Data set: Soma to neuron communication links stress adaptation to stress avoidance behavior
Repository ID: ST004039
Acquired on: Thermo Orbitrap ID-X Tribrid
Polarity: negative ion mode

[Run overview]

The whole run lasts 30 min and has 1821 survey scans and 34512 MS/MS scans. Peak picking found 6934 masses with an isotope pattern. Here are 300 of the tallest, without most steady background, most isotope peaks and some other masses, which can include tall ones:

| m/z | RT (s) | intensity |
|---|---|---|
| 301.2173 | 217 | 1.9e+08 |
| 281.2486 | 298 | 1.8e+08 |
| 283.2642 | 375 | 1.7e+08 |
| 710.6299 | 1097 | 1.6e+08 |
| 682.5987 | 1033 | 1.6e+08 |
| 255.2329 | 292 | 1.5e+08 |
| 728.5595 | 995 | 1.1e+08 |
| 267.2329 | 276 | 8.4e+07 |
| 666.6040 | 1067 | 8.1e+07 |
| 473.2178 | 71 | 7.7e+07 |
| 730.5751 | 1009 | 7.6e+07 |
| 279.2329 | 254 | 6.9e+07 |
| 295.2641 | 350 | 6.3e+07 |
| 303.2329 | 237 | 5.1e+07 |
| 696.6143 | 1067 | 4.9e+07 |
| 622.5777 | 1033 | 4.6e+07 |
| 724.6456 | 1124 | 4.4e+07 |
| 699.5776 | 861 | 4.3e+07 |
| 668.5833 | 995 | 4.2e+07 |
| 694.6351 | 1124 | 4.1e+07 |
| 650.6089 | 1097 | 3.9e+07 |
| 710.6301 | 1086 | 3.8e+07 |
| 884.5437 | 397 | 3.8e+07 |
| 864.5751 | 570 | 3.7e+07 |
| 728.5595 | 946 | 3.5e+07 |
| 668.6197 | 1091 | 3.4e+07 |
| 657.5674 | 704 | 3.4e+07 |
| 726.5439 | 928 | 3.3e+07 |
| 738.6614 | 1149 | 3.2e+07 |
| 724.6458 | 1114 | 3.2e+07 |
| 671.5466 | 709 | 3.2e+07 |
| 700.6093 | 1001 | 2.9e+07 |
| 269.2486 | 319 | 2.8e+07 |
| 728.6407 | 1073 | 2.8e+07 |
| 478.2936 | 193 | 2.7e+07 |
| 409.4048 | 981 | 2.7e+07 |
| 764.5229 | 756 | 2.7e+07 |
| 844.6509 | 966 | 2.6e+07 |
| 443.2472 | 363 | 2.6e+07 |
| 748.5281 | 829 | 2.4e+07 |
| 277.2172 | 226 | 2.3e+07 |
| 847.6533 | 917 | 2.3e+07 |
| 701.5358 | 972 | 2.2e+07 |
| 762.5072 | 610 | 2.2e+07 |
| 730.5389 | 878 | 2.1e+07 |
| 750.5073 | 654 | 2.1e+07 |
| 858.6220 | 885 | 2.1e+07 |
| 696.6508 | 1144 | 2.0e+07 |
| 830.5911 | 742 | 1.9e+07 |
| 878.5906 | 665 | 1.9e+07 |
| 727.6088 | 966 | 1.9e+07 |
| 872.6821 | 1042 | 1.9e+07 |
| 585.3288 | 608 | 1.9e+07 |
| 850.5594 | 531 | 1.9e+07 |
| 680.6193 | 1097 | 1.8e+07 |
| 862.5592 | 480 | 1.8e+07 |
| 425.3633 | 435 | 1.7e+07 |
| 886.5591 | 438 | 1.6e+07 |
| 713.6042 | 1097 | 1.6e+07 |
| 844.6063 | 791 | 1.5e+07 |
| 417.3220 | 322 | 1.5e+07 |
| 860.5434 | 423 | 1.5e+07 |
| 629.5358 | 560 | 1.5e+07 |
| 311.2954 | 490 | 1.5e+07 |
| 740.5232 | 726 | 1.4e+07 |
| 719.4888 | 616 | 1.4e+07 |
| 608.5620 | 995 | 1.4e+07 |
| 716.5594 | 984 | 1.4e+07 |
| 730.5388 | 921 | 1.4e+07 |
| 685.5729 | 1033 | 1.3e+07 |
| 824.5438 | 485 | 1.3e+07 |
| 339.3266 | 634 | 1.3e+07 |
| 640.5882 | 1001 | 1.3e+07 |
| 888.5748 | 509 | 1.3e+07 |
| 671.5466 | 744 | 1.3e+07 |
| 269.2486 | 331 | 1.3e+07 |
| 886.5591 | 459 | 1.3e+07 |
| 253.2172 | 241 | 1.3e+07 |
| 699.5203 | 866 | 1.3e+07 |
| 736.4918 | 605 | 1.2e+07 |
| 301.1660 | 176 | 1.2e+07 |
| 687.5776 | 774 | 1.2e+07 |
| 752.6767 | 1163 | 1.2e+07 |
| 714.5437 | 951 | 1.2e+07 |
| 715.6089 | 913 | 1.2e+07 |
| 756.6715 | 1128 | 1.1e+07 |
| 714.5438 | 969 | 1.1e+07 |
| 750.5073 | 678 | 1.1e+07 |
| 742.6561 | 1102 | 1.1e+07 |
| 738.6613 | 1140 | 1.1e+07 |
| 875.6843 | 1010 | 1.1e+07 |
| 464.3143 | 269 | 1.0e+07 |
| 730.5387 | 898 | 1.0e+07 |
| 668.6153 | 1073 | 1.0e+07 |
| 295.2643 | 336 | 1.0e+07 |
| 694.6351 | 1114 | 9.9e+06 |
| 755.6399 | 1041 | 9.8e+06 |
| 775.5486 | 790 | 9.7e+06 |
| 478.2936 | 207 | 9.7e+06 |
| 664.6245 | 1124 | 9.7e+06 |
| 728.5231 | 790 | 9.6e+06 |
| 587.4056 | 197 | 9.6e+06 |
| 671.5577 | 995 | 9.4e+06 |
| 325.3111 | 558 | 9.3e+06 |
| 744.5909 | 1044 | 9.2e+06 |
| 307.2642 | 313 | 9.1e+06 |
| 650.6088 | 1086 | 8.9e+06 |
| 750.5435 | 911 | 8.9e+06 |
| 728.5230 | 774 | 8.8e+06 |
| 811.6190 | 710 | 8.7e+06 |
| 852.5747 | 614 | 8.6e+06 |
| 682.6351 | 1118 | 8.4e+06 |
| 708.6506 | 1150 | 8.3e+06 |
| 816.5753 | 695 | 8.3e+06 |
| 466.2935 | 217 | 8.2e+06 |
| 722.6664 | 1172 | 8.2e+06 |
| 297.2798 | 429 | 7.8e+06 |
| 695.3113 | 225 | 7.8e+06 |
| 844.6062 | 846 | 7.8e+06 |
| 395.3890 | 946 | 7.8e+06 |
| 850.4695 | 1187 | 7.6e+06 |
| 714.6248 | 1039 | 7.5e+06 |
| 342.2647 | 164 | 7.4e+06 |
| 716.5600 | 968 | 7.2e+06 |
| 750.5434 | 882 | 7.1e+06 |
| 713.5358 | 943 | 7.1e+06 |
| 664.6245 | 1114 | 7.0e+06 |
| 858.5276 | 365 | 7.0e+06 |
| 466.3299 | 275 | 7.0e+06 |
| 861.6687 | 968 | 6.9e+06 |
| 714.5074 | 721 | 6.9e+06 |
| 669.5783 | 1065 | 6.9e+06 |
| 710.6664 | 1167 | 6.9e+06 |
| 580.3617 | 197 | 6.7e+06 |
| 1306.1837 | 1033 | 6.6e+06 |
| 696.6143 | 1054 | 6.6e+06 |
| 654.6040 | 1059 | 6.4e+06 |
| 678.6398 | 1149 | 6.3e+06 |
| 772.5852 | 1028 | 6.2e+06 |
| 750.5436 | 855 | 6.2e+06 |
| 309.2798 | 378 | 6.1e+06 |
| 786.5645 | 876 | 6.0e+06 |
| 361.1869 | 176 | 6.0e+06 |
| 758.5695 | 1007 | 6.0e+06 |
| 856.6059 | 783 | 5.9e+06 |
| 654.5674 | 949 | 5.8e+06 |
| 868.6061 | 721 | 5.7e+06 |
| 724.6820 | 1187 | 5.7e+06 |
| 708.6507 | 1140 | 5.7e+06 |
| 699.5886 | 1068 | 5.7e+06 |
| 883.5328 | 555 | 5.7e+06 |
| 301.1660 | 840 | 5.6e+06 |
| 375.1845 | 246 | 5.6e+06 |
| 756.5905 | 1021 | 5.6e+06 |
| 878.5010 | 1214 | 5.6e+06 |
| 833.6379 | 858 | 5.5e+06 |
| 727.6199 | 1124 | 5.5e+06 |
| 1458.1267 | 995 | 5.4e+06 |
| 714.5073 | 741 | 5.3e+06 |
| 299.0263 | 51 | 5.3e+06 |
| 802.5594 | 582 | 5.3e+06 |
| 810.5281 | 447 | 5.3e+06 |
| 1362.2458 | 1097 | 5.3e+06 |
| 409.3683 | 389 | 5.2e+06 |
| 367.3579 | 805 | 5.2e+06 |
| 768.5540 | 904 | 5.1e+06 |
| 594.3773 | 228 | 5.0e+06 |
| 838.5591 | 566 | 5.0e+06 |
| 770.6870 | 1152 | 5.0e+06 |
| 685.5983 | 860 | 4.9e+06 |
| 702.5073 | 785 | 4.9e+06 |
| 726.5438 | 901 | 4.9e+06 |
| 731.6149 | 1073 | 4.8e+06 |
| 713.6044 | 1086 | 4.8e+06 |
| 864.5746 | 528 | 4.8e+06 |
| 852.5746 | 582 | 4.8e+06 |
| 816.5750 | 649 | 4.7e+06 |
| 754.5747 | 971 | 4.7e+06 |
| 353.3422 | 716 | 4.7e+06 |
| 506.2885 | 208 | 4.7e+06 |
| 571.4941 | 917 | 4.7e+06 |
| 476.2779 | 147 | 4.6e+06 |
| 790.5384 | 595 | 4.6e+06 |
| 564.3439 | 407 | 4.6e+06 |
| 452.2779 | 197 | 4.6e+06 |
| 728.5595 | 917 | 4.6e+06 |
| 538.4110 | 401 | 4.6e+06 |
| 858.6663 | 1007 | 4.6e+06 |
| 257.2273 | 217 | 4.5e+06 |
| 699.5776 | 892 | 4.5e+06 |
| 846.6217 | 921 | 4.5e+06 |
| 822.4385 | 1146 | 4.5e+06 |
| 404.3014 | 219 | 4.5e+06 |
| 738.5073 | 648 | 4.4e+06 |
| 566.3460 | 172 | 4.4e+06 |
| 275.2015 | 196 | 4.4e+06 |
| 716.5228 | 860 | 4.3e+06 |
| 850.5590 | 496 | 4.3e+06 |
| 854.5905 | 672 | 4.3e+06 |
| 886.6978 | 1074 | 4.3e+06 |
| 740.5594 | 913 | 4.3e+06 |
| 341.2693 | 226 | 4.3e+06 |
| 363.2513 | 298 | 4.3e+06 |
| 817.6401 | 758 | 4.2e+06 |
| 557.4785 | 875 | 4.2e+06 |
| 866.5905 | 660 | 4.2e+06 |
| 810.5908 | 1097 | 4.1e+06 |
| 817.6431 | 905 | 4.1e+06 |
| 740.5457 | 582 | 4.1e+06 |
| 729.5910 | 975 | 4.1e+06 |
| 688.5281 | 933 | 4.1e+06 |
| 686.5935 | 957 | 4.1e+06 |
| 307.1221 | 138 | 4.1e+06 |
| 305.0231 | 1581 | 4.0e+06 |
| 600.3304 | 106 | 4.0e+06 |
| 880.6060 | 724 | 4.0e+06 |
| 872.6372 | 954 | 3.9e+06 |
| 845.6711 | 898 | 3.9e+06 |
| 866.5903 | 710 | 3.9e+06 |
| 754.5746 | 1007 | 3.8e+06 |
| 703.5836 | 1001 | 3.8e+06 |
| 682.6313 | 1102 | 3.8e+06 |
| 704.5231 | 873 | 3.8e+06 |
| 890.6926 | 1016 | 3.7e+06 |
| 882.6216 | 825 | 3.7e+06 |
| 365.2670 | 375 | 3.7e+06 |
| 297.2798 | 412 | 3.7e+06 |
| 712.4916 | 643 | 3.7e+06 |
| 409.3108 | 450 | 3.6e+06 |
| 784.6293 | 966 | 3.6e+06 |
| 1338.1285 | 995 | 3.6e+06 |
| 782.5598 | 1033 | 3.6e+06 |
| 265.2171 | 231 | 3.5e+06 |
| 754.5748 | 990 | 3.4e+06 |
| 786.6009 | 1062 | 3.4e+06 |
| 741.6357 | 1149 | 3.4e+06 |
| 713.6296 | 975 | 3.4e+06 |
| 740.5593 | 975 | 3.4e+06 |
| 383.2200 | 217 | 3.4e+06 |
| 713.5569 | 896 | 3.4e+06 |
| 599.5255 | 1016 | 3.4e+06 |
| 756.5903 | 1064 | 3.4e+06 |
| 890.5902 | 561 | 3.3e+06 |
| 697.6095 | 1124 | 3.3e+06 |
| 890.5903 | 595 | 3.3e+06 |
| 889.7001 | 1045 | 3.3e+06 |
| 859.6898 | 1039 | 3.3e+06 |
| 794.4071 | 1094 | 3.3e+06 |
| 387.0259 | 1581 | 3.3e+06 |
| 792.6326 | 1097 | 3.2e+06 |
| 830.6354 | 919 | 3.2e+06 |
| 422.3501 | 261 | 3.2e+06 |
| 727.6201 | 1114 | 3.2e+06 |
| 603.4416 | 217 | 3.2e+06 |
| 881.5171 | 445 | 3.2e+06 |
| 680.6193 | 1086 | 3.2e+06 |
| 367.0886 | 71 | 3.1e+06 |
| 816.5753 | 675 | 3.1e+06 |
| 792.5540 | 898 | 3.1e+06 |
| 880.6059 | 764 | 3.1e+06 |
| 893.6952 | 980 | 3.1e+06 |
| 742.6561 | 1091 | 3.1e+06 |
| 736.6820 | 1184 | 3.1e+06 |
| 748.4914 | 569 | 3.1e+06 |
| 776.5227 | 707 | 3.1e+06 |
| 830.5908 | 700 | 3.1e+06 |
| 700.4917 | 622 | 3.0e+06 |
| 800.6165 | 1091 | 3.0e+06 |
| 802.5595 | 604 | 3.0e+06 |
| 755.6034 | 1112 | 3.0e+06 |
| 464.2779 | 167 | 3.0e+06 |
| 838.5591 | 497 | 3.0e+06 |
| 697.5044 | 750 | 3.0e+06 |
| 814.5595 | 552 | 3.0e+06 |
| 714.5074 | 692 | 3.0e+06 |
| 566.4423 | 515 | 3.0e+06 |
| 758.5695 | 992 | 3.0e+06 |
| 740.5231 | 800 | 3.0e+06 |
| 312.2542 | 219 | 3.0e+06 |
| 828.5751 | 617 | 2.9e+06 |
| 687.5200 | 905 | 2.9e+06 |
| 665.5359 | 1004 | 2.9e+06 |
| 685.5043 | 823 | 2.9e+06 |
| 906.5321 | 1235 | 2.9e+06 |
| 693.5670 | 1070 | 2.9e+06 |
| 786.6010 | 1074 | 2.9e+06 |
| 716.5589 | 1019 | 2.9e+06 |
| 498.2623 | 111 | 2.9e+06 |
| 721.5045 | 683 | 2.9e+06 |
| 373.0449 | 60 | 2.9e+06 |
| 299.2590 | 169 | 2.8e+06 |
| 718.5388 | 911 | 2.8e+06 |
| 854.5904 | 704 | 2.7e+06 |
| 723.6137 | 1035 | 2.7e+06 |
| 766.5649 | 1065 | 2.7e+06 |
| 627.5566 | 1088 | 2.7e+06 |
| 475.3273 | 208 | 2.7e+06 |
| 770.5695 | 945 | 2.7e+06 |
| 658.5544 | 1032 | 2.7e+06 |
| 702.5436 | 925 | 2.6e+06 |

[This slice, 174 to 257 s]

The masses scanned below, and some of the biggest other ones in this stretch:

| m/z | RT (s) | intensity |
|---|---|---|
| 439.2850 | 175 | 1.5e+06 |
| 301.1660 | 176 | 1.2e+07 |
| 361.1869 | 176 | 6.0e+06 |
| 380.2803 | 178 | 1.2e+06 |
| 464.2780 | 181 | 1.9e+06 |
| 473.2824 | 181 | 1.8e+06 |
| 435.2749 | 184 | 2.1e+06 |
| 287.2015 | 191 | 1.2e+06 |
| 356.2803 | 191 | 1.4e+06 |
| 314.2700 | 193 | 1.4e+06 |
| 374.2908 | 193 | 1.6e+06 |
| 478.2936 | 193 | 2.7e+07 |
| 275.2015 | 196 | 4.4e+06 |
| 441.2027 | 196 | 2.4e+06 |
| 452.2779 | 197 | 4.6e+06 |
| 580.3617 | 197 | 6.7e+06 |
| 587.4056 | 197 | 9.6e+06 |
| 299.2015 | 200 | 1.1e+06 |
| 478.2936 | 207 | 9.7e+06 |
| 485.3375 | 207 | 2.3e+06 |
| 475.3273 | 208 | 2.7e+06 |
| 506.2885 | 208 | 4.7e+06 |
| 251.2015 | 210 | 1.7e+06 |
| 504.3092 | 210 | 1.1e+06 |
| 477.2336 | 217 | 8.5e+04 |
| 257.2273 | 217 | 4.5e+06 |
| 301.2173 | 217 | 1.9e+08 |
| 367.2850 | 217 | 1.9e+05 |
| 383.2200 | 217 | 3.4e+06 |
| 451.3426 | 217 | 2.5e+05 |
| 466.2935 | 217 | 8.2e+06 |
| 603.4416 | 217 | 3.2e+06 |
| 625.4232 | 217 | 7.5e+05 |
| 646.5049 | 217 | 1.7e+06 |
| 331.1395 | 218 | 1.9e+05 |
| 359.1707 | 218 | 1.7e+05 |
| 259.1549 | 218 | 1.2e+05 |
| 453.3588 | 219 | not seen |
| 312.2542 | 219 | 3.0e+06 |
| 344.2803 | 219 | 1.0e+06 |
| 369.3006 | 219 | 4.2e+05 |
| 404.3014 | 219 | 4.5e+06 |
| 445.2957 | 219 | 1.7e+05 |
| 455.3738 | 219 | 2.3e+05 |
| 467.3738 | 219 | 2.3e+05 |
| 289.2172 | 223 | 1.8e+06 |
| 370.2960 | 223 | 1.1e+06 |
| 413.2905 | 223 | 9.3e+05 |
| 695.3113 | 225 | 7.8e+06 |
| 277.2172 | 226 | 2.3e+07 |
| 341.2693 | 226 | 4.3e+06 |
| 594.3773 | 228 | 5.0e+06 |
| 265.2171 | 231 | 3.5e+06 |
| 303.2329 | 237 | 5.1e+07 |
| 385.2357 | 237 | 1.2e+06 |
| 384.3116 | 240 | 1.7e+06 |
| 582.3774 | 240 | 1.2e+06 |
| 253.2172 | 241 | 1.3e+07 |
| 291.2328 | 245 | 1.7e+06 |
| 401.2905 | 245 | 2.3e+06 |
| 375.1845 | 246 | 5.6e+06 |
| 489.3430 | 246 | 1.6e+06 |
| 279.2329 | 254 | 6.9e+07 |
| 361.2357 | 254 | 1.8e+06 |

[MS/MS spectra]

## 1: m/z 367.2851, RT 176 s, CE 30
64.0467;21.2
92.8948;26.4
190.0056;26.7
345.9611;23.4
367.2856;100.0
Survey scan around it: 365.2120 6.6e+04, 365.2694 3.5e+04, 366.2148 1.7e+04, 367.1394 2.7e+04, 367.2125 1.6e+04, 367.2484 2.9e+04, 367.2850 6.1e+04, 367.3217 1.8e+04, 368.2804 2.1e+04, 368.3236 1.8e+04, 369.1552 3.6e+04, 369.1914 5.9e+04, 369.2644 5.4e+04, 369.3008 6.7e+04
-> Best ion formula, uncertain: C22H39O4-. A better scan would help confirm this. The spectrum may be mixed.

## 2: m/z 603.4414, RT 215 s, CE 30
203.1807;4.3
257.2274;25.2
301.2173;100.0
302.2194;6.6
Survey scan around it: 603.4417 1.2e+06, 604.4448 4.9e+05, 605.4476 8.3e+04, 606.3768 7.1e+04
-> Composition C40H59O4-; not identified further. Class: Fatty Acyls.
Assigned peaks:
- m/z 203.1807 C15H23-
- m/z 257.2274 C19H29-
- m/z 301.2173 C20H29O2-

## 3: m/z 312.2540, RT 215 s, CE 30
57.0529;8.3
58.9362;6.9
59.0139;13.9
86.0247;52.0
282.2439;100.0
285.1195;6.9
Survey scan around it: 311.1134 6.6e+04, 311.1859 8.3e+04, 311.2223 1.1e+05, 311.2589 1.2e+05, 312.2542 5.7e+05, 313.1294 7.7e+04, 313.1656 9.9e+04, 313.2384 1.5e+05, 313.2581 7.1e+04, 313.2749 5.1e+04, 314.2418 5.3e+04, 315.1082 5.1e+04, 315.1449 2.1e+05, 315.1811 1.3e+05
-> Composition C18H34NO3-; not identified further.
Assigned peaks:
- m/z 59.0139 C2H3O2-
- m/z 86.0247 C3H4NO2-
- m/z 282.2439 C17H32NO2- loss of CH2O

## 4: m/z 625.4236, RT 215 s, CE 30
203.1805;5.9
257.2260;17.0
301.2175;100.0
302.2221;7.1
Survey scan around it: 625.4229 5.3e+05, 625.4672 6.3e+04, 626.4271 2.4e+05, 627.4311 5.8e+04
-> Composition C40H58NaO4-; not identified further. Another ion of the same compound would help confirm this.
Assigned peaks:
- m/z 203.1805 C15H23-
- m/z 301.2175 C20H29O2-

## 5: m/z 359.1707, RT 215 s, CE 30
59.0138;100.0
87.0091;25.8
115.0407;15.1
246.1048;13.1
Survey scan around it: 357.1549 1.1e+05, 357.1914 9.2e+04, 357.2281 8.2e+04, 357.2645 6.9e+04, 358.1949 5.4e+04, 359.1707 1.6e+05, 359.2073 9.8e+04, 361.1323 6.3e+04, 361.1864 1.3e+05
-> Composition C17H27O8-; not identified further.
Assigned peaks:
- m/z 59.0138 C2H3O2-
- m/z 87.0091 C3H3O3-
- m/z 115.0407 C5H7O3-

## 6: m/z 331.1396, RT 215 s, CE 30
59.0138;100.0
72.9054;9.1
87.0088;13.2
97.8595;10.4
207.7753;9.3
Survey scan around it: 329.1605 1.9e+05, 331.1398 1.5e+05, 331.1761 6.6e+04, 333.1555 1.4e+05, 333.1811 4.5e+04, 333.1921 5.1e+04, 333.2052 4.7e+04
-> Composition C15H23O8-; not identified further.
Assigned peaks:
- m/z 59.0138 C2H3O2-
- m/z 87.0088 C3H3O3-

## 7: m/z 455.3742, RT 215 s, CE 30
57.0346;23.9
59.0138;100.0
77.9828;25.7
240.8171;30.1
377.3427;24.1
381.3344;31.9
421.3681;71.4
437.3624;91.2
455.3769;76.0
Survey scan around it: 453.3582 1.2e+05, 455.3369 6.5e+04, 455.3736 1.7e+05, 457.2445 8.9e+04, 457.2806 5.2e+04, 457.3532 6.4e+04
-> Composition C27H51O5-; not identified further.
Assigned peaks:
- m/z 57.0346 C3H5O-
- m/z 59.0138 C2H3O2-
- m/z 377.3427 C25H45O2- loss of C2H6O3
- m/z 437.3624 C27H49O4- loss of H2O
- m/z 455.3769 precursor

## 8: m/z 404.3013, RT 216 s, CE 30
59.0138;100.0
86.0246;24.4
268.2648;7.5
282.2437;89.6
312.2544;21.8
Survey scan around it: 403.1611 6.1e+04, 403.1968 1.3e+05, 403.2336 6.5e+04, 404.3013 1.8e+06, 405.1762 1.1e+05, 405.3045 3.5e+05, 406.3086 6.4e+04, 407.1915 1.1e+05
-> Composition C21H42NO6-; not identified further. Another ion of the same compound would help confirm this.
Assigned peaks:
- m/z 59.0138 C2H3O2-
- m/z 86.0246 C3H4NO2-
- m/z 268.2648 C17H34NO-
- m/z 282.2437 C17H32NO2-
- m/z 312.2544 C18H34NO3- loss of C3H8O3

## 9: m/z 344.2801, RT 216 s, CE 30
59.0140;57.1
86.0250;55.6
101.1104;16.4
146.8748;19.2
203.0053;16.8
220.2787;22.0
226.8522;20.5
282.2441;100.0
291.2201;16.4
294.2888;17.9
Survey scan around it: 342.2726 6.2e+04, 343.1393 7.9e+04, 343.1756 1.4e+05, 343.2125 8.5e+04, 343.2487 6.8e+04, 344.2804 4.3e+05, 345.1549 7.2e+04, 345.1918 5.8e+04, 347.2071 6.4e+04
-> Composition C19H38NO4-; not identified further.
Assigned peaks:
- m/z 59.0140 C2H3O2-
- m/z 86.0250 C3H4NO2-
- m/z 282.2441 C17H32NO2- loss of C2H6O2

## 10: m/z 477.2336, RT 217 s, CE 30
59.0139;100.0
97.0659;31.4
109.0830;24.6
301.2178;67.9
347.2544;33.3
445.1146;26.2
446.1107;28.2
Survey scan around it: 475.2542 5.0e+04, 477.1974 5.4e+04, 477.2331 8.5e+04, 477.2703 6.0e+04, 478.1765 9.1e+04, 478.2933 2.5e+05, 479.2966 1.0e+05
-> Composition C22H37O11-; not identified further. A better scan would help confirm this. The spectrum may be mixed.
Assigned peaks:
- m/z 59.0139 C2H3O2-
- m/z 97.0659 C6H9O-
- m/z 301.2178 C20H29O2-

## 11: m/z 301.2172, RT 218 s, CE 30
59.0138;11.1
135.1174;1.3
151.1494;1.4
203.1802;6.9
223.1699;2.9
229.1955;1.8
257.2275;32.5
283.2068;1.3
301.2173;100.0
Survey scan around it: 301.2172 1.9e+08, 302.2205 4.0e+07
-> Tentative: FA 20:5 (C20H30O2, [M-H]-). The chain is known only by its carbons and double bonds. Compound class: fatty acid.
Assigned peaks:
- m/z 59.0138 C2H3O2-
- m/z 135.1174 C10H15-
- m/z 203.1802 C15H23- loss of C5H6O2
- m/z 257.2275 C19H29- loss of CO2
- m/z 301.2173 precursor

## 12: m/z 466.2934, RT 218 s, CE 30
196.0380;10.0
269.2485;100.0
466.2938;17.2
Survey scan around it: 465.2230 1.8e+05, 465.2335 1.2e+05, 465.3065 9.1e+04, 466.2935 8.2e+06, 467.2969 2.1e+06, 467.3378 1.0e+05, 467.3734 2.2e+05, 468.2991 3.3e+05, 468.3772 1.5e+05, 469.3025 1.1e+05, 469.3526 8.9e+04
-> Lipid: LPE 17:0 (C22H46NO7P, [M-H]-).
Assigned peaks:
- m/z 196.0380 C5H11NO5P-
- m/z 269.2485 C17H33O2-
- m/z 466.2938 precursor

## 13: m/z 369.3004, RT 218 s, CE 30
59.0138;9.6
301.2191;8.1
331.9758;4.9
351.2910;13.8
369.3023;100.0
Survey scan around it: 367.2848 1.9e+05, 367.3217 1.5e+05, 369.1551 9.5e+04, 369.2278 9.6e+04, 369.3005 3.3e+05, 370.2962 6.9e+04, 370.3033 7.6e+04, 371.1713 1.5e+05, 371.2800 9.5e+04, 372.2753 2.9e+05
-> Ion C22H41O4-, likely [M-H]- of C22H42O4; structure open.
Assigned peaks:
- m/z 59.0138 C2H3O2-
- m/z 351.2910 C22H39O3- loss of H2O
- m/z 369.3023 precursor

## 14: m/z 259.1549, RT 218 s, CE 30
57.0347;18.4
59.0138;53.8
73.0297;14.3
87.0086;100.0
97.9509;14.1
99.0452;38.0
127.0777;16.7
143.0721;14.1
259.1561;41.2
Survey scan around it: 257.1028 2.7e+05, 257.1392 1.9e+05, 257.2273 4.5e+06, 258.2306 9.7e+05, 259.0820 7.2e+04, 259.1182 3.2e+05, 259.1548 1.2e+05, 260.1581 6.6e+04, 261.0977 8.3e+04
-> Unknown. The spectrum may be mixed.

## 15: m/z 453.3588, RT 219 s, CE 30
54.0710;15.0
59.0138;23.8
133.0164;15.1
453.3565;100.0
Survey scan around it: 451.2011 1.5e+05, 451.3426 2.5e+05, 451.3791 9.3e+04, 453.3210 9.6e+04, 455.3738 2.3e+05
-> Best ion formula, uncertain: C27H49O5-. A better scan would help confirm this.

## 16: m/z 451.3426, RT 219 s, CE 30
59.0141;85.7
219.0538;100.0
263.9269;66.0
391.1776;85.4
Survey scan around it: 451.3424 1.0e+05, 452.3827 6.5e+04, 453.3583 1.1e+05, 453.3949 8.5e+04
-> Best ion formula, uncertain: C27H47O5-. Another ion of the same compound would help confirm this.

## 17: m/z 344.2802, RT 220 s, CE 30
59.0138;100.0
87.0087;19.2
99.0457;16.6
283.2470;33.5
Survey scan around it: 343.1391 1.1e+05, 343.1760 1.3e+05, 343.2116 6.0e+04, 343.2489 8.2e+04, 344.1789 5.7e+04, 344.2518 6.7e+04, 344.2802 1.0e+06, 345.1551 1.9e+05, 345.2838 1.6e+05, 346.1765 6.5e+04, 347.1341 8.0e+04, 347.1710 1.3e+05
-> Best ion formula, uncertain: C19H38NO4-.
Assigned peaks:
- m/z 59.0138 C2H3O2-
- m/z 87.0087 C3H3O3-
- m/z 99.0457 C5H7O2-

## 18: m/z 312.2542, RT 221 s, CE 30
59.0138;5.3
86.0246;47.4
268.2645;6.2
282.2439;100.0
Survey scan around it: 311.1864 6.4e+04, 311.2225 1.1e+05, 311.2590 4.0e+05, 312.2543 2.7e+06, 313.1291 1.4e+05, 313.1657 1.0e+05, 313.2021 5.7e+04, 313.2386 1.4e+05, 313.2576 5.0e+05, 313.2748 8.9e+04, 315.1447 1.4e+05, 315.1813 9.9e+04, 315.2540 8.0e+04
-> Appears at about the same time as scan 8, whose fragments include this mass, so it may be a piece formed before the scan. Without that clue: Composition C18H34NO3-; not identified further.
Assigned peaks:
- m/z 59.0138 C2H3O2-
- m/z 86.0246 C3H4NO2-
- m/z 268.2645 C17H34NO- loss of CO2
- m/z 282.2439 C17H32NO2- loss of CH2O

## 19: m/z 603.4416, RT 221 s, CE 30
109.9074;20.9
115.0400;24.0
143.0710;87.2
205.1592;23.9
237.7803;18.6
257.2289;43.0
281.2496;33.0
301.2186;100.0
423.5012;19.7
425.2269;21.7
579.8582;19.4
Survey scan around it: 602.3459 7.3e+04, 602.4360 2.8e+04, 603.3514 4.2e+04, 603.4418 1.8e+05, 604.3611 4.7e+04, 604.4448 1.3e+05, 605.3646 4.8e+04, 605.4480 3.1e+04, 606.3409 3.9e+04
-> Appears at about the same time as scan 11, and the two masses fit one molecule, C20H30O2, as [M-H]- there and [2M-H]- here. The ion is then C40H59O4-.

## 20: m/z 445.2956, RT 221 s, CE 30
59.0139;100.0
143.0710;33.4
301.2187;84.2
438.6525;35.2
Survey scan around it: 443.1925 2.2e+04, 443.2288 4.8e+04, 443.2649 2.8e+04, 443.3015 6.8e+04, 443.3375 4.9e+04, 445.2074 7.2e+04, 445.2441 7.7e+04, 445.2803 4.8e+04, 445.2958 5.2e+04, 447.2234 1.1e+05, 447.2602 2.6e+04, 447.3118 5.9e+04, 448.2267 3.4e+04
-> Composition C27H41O5-; not identified further.
Assigned peaks:
- m/z 59.0139 C2H3O2-
- m/z 143.0710 C7H11O3-

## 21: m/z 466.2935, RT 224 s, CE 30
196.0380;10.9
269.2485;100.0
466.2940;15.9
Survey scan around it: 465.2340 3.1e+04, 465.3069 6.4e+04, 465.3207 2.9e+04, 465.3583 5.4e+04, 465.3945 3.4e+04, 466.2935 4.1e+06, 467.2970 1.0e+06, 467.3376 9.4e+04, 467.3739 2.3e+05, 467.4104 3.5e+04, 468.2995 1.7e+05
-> Fragments are those of a lysophosphatidylethanolamine. Mass fits LPE 17:0, C22H46NO7P, as [M-H]-.
Assigned peaks:
- m/z 196.0380 C5H11NO5P-
- m/z 269.2485 C17H33O2-
- m/z 466.2940 precursor

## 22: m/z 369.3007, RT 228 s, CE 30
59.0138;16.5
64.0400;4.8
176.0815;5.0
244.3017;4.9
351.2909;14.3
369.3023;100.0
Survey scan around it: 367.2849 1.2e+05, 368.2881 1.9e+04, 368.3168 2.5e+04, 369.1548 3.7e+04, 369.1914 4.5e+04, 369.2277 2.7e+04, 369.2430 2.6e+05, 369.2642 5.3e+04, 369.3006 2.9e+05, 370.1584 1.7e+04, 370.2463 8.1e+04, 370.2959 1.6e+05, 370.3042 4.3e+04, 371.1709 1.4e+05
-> Composition C22H41O4-; not identified further.
Assigned peaks:
- m/z 59.0138 C2H3O2-
- m/z 351.2909 C22H39O3- loss of H2O
- m/z 369.3023 precursor

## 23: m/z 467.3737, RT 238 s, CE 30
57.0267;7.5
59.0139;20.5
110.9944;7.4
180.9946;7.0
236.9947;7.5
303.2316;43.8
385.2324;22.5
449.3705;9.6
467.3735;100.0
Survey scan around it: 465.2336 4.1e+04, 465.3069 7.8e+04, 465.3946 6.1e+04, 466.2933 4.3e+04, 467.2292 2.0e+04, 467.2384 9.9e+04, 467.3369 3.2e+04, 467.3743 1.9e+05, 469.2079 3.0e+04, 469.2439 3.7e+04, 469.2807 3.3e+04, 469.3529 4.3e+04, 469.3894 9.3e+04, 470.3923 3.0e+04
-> Best ion formula, uncertain: C28H51O5-. A better scan would help confirm this.

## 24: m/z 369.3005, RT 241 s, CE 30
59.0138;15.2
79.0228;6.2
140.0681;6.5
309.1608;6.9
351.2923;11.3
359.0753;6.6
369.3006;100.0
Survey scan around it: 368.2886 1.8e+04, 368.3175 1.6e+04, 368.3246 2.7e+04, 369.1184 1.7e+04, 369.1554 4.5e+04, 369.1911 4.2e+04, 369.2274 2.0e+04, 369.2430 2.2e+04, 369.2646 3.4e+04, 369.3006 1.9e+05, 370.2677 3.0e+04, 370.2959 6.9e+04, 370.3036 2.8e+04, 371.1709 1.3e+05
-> Best ion formula, uncertain: C22H41O4-.

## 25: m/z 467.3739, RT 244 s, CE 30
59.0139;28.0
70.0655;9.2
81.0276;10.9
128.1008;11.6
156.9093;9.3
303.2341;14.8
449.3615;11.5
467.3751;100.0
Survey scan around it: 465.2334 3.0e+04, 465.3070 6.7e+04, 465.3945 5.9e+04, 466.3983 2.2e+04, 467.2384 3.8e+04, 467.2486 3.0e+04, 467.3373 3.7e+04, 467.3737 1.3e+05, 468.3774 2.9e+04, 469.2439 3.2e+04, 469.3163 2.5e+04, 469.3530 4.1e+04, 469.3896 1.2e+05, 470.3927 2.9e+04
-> Best ion formula, uncertain: C28H51O5-. A better scan would help confirm this.

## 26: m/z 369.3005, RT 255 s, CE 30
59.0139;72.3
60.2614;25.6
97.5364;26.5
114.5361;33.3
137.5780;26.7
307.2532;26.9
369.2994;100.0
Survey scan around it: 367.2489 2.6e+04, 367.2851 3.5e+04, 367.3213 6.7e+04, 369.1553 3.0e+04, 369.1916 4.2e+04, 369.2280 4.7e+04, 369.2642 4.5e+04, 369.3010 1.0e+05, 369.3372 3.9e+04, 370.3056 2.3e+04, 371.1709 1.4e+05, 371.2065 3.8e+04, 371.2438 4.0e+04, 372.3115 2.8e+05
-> Composition C22H41O4-; not identified further. A better scan would help confirm this. The spectrum may be mixed.

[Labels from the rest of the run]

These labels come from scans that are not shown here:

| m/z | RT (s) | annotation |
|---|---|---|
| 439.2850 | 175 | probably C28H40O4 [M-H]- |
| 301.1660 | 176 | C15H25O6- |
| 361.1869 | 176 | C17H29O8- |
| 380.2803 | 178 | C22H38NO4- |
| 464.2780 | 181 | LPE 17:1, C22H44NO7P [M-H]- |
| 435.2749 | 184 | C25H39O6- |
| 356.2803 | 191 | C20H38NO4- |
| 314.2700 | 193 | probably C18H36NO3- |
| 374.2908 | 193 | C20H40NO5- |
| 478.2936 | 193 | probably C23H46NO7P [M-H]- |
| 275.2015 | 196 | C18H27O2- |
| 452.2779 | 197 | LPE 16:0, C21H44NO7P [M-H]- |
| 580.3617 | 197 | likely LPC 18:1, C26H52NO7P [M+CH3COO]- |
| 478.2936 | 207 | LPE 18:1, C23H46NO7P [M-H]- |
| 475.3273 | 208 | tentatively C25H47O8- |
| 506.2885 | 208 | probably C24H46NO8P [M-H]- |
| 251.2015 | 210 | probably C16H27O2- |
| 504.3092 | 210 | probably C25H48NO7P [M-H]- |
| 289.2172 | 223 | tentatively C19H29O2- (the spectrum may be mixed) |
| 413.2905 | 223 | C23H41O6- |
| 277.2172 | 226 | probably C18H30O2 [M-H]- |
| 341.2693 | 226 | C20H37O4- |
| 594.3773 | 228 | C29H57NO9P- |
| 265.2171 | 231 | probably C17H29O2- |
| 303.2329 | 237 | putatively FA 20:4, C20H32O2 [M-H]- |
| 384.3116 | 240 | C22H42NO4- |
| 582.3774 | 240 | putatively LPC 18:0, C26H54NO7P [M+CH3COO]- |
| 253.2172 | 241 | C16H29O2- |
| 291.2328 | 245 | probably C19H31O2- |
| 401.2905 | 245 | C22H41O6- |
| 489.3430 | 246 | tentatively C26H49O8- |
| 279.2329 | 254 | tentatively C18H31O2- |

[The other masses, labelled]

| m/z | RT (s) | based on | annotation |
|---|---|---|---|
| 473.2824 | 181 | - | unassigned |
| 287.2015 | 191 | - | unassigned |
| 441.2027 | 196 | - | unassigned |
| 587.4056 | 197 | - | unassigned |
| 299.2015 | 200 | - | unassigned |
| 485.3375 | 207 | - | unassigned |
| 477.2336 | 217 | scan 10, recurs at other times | probably C22H37O11- (the spectrum may be mixed) (perhaps background, or a peak's tail) |
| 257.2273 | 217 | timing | probably an in-source fragment of the molecule that gives 301.2173 (tentatively FA 20:5 or an isomer) |
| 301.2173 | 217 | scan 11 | tentatively FA 20:5 or an isomer, C20H30O2 [M-H]- |
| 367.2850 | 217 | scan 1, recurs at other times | tentatively C22H39O4- (the spectrum may be mixed) (perhaps background, or a peak's tail) |
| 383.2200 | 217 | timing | probably [M-H+CH3COONa]- of the molecule that gives 301.2173 (tentatively FA 20:5 or an isomer) |
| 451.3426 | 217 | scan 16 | tentatively C27H47O5- |
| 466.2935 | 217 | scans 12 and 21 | LPE 17:0, C22H46NO7P [M-H]- |
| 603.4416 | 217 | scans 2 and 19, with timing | probably [2M-H]- of the molecule that gives 301.2173 (tentatively FA 20:5 or an isomer) |
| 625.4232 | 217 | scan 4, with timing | probably [2M+Na-2H]- of the molecule that gives 301.2173 (tentatively FA 20:5 or an isomer) |
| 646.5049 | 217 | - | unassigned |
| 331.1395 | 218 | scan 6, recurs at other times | C15H23O8- (perhaps background, or a peak's tail) |
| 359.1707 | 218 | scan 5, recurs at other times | C17H27O8- (perhaps background, or a peak's tail) |
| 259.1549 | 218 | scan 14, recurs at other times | unassigned (perhaps background, or a peak's tail) |
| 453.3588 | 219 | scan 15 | tentatively C27H49O5- (not in the survey scan, so doubtful) |
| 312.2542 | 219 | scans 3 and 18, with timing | C18H34NO3-, probably an in-source fragment of the molecule that gives 404.3014 (C21H42NO6-) |
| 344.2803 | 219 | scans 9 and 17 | C19H38NO4- |
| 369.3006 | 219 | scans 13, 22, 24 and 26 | probably C22H42O4 [M-H]- |
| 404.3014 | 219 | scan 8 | probably C21H42NO6- |
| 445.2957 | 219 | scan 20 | C27H41O5- |
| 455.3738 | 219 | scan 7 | C27H51O5- |
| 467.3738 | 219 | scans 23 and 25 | tentatively C28H51O5- |
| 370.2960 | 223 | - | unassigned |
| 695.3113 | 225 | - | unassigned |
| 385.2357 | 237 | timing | probably [M-H+CH3COONa]- of the molecule that gives 303.2329 (putatively FA 20:4) |
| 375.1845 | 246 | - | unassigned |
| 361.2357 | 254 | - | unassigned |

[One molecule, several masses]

- At 217 s, 5 masses probably come from one molecule, tentatively FA 20:5 or an isomer (C20H30O2): 301.2173 [M-H]-, 383.2200 [M-H+CH3COONa]-, 603.4416 [2M-H]-, 625.4232 [2M+Na-2H]- and 257.2273 fragment.
- At 237 s, 2 masses probably come from one molecule, putatively FA 20:4 (C20H32O2): 303.2329 [M-H]- and 385.2357 [M-H+CH3COONa]-.